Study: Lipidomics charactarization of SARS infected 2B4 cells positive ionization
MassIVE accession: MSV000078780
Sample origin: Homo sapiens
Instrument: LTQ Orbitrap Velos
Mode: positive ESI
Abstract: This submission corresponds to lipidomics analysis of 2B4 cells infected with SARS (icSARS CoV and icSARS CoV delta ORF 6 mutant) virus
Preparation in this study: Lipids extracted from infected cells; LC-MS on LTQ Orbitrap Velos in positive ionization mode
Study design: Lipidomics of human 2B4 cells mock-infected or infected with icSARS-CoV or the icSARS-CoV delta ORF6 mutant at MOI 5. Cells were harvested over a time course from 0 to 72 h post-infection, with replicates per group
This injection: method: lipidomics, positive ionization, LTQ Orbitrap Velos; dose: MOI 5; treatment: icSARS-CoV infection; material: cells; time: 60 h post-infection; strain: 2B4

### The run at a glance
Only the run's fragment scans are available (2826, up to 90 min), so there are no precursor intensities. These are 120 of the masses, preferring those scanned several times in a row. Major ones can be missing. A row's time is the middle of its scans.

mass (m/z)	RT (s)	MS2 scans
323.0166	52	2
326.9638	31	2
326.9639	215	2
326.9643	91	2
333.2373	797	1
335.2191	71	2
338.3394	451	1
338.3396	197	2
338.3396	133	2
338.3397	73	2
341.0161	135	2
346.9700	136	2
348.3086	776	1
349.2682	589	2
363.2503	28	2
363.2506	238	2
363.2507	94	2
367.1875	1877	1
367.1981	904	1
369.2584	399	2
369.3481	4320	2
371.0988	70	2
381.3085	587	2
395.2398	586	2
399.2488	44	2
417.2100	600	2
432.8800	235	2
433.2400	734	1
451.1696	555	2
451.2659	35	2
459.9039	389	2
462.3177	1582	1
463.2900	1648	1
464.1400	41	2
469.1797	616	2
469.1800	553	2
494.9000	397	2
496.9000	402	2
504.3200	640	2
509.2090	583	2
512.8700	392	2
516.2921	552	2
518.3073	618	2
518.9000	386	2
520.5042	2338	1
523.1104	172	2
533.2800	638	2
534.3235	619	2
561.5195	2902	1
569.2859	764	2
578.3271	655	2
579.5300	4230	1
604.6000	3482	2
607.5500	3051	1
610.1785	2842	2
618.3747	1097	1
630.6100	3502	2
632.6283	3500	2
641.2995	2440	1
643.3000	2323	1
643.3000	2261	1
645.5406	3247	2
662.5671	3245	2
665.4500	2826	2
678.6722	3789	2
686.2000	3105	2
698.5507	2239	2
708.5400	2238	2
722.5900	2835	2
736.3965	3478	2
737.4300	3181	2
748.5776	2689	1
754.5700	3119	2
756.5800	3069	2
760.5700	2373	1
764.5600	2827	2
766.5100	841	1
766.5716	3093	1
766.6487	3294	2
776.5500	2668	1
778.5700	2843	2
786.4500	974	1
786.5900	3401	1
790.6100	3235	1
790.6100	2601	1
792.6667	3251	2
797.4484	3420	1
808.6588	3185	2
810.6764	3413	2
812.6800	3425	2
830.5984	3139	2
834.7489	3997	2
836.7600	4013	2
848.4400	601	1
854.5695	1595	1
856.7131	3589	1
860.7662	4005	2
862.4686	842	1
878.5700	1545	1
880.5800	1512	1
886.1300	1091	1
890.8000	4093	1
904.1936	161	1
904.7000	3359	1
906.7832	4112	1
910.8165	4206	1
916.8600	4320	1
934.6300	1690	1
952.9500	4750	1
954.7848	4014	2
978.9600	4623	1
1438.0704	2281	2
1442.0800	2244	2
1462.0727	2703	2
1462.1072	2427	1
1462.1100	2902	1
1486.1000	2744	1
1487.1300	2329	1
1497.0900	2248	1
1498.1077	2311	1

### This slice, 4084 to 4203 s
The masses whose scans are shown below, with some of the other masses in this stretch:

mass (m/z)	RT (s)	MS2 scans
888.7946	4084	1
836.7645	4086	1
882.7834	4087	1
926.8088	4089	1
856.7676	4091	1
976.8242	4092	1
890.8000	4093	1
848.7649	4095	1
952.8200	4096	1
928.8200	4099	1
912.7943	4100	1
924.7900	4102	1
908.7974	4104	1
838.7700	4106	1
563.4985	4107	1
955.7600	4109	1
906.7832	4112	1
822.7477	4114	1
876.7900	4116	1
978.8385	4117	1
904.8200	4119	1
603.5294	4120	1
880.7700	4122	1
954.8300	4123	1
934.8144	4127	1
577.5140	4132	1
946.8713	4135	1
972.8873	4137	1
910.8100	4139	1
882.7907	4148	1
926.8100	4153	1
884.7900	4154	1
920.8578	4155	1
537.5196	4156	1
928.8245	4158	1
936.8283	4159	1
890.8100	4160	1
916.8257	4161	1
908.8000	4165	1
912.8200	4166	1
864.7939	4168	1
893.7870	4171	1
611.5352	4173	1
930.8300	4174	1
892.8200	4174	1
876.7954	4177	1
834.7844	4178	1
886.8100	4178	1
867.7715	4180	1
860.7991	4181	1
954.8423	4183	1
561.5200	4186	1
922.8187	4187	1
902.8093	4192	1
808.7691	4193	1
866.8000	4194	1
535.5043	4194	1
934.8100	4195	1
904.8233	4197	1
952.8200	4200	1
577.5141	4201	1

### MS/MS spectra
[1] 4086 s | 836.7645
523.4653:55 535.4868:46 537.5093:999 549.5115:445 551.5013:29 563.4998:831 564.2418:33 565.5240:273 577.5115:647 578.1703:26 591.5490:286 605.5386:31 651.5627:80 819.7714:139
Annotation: Composition C52H102NO6+; not identified further. Class: Glycerolipids.
Peak formulas, by exact mass:
523.4653 = C33H63O4+
563.4998 = C36H67O4+
577.5115 = C37H69O4+

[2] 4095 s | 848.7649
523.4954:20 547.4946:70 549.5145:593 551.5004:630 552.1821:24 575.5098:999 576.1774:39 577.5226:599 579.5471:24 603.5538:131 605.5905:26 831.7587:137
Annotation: Composition C53H102NO6+; not identified further. Class: Glycerolipids.
Peak formulas, by exact mass:
547.4946 = C32H67O6+
551.5004 = C35H67O4+
577.5226 = C37H69O4+
603.5538 = C36H75O6+

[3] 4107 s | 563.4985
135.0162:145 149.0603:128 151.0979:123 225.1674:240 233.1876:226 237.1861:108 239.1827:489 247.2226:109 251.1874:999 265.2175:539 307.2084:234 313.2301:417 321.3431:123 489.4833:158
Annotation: Composition C36H67O4+; not identified further. This scan alone may not settle the call.

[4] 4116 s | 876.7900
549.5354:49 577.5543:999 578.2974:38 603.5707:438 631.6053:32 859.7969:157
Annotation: Ion formula probably C55H106NO6+.
Peak formulas, by exact mass:
577.5543 = C38H73O3+
603.5707 = C40H75O3+

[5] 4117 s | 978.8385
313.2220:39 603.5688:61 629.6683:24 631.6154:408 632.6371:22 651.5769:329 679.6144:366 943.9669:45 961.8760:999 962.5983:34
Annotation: Ion formula probably C63H112NO6+. This scan alone may not settle the call.
Peak formulas, by exact mass:
603.5688 = C40H75O3+
631.6154 = C46H79+
679.6144 = C43H83O5+

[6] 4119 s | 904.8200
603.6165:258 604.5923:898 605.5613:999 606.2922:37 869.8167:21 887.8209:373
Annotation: Ion formula probably C57H108NO6+. The selected precursor is its M+2 isotope peak.

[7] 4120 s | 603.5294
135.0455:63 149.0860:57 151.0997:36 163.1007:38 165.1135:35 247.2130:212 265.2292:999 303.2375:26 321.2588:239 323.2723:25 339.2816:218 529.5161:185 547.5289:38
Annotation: Ion formula probably C39H71O4+. This scan alone may not settle the call.

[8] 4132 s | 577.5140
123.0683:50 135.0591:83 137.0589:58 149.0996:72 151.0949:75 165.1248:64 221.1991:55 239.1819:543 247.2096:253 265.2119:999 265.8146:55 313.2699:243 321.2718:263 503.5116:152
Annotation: Ion formula probably C37H69O4+. This scan alone may not settle the call.

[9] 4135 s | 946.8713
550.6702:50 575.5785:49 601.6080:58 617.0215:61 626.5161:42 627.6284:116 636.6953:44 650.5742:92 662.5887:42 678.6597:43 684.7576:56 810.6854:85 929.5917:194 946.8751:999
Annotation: Ion formula probably C60H116NO6+.

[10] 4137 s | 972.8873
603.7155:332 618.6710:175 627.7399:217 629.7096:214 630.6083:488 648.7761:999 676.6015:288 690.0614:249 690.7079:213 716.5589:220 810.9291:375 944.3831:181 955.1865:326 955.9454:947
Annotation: Ion formula probably C62H118NO6+.

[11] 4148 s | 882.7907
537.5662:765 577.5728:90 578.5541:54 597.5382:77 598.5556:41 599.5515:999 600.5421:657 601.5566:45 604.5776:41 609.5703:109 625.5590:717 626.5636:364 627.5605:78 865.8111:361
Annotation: Ion formula probably C57H104NO5+. This scan alone may not settle the call.
Peak formulas, by exact mass:
577.5728 = C42H73+
578.5541 = C37H72NO3+
597.5382 = C37H73O5+
598.5556 = C40H72NO2+
599.5515 = C37H75O5+
604.5776 = C43H74N+
626.5636 = C38H76NO5+

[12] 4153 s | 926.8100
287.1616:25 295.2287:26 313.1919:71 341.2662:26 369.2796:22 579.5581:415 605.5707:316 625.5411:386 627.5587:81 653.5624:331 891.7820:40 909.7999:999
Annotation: Composition C59H108NO6+; not identified further.
Peak formulas, by exact mass:
313.1919 = C24H25+
625.5411 = C38H73O6+
627.5587 = C38H75O6+
653.5624 = C40H77O6+

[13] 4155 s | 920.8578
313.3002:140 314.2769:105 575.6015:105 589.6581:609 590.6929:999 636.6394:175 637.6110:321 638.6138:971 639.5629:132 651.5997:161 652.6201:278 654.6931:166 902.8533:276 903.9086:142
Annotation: Composition C58H114NO6+; not identified further.
Peak formulas, by exact mass:
589.6581 = C42H85+
637.6110 = C41H81O4+
652.6201 = C41H82NO4+
654.6931 = C46H88N+
902.8533 = C58H112NO5+ (H2O lost)

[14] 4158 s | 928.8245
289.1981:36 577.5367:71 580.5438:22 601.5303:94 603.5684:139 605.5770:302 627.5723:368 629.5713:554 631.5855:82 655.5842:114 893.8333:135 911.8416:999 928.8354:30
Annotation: Composition C59H110NO6+; not identified further. This scan alone may not settle the call.
Peak formulas, by exact mass:
603.5684 = C40H75O3+
627.5723 = C42H75O3+
629.5713 = C38H77O6+
631.5855 = C38H79O6+
655.5842 = C40H79O6+
928.8354 = precursor

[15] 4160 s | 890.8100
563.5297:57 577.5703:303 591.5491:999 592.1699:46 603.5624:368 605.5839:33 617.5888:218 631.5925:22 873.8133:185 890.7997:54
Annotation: Ion formula probably C56H108NO6+. This scan alone may not settle the call.
Peak formulas, by exact mass:
603.5624 = C40H75O3+
617.5888 = C41H77O3+

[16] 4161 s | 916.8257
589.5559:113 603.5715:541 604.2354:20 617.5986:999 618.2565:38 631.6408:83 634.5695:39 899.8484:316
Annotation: Ion formula probably C58H110NO6+.

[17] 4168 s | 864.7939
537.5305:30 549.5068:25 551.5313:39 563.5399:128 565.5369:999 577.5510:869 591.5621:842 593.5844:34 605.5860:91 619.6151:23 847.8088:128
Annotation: Ion formula probably C54H106NO6+.
Peak formulas, by exact mass:
563.5399 = C37H71O3+
577.5510 = C38H73O3+
591.5621 = C39H75O3+
605.5860 = C40H77O3+

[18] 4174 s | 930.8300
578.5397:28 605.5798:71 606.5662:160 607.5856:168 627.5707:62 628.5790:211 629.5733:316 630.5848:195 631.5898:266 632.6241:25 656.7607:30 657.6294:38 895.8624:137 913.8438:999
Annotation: Ion formula probably C59H110NO6+. Class: Glycerolipids. The selected precursor is its M+2 isotope peak.

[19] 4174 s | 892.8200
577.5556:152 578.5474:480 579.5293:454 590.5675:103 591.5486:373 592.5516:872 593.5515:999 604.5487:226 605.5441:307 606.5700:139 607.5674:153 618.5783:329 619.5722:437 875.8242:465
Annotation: Ion formula probably C56H110NO6+.
Peak formulas, by exact mass:
577.5556 = C38H73O3+
578.5474 = C37H72NO3+
579.5293 = C37H71O4+
593.5515 = C38H73O4+
604.5487 = C35H74NO6+
605.5441 = C39H73O4+
607.5674 = C39H75O4+
618.5783 = C40H76NO3+

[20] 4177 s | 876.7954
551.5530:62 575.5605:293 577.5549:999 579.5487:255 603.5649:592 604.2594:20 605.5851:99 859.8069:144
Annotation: Ion formula probably C55H106NO6+.
Peak formulas, by exact mass:
577.5549 = C38H73O3+
603.5649 = C40H75O3+
605.5851 = C40H77O3+

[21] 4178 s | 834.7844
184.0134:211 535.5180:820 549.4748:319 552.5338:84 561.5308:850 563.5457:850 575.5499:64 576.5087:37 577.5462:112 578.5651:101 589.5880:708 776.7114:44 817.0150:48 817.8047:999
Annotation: Ion formula probably C53H104NO5+. This scan alone may not settle the call.

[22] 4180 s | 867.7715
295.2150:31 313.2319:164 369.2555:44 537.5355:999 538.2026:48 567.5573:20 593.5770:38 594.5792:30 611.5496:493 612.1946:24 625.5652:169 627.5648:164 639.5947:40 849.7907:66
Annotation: C57H103O5+; most likely C57H102O5 as [M+H]+. No structure assigned. This scan alone may not settle the call.
Peak formulas, by exact mass:
369.2555 = C28H33+
537.5355 = C39H69+
627.5648 = C42H75O3+
639.5947 = C40H79O5+

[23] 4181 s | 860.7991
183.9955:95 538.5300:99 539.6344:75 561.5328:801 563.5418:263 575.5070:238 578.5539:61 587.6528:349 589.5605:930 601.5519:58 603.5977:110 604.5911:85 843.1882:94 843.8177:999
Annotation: Ion formula probably C55H106NO5+. This scan alone may not settle the call.

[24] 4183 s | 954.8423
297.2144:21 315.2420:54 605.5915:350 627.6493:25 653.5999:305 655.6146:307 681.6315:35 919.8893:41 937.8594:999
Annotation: Ion formula probably C61H112NO6+. This scan alone may not settle the call. Much of the strong signal is not assigned to this ion.

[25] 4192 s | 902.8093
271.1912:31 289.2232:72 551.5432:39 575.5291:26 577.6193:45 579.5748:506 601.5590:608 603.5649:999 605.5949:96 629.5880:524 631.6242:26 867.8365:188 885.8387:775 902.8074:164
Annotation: Ion formula probably C57H108NO6+.
Peak formulas, by exact mass:
577.6193 = C40H81O+
579.5748 = C38H75O3+
603.5649 = C40H75O3+
629.5880 = C42H77O3+
902.8074 = precursor

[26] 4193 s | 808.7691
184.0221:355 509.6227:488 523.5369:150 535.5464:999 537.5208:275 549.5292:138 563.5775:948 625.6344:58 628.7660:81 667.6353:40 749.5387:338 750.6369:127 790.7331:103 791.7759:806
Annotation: Ion formula probably C51H102NO5+.
Peak formulas, by exact mass:
523.5369 = C35H71O2+
535.5464 = C36H71O2+
537.5208 = C35H69O3+
563.5775 = C38H75O2+

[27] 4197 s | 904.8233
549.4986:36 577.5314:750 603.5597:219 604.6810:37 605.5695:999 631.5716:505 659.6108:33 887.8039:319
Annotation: Ion formula probably C57H108NO6+. The selected precursor is its M+2 isotope peak.

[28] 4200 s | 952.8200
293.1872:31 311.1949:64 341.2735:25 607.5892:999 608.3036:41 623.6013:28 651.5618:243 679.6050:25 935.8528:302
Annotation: Ion formula probably C61H110NO6+. This scan alone may not settle the call.
Peak formulas, by exact mass:
651.5618 = C44H75O3+

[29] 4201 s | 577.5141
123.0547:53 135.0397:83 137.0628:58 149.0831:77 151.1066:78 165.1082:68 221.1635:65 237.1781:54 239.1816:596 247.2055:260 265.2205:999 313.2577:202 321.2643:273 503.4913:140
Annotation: Ion formula probably C37H69O4+. This scan alone may not settle the call.

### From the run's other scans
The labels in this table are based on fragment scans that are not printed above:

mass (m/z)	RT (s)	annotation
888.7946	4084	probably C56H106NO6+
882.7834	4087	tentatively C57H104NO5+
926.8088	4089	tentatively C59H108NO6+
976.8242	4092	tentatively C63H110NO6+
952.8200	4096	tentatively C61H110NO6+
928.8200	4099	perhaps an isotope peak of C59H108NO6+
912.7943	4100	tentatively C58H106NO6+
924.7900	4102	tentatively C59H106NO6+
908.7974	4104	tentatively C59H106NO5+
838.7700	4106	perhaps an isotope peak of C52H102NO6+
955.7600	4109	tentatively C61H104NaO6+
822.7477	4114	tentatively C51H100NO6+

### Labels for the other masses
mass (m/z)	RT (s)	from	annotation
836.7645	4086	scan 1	C52H102NO6+
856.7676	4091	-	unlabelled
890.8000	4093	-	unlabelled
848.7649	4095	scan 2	C53H102NO6+
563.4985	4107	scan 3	probably C36H67O4+
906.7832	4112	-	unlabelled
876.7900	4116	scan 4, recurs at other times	tentatively C55H106NO6+ (perhaps background, or a peak's tail)
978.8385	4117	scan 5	tentatively C63H112NO6+
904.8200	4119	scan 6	perhaps an isotope peak of C57H108NO6+
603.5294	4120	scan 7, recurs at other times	tentatively C39H71O4+ (perhaps background, or a peak's tail)
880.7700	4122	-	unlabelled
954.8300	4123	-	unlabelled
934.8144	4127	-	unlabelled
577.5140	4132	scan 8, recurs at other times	tentatively C37H69O4+ (perhaps background, or a peak's tail)
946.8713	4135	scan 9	tentatively C60H116NO6+
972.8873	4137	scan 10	tentatively C62H118NO6+
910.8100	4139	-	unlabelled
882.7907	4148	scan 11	tentatively C57H104NO5+
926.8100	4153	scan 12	C59H108NO6+
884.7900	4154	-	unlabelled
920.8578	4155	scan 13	C58H114NO6+
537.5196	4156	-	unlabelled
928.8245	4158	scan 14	probably C59H110NO6+
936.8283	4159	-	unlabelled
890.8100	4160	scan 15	tentatively C56H108NO6+
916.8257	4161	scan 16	tentatively C58H110NO6+
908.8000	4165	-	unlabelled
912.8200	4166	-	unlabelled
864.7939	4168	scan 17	tentatively C54H106NO6+
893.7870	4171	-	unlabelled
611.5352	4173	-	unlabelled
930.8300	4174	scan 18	perhaps an isotope peak of C59H110NO6+
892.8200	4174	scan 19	tentatively C56H110NO6+
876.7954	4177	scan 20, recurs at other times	tentatively C55H106NO6+ (perhaps background, or a peak's tail)
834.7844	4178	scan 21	tentatively C53H104NO5+
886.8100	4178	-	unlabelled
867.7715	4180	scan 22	probably C57H102O5 [M+H]+
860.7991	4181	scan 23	tentatively C55H106NO5+
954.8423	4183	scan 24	tentatively C61H112NO6+ (the spectrum may be mixed)
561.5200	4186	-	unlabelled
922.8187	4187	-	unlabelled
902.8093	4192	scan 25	tentatively C57H108NO6+
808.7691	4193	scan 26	tentatively C51H102NO5+
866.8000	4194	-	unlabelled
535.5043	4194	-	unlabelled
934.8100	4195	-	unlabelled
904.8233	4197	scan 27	perhaps an isotope peak of C57H108NO6+
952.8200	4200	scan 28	tentatively C61H110NO6+
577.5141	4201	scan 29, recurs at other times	tentatively C37H69O4+ (perhaps background, or a peak's tail)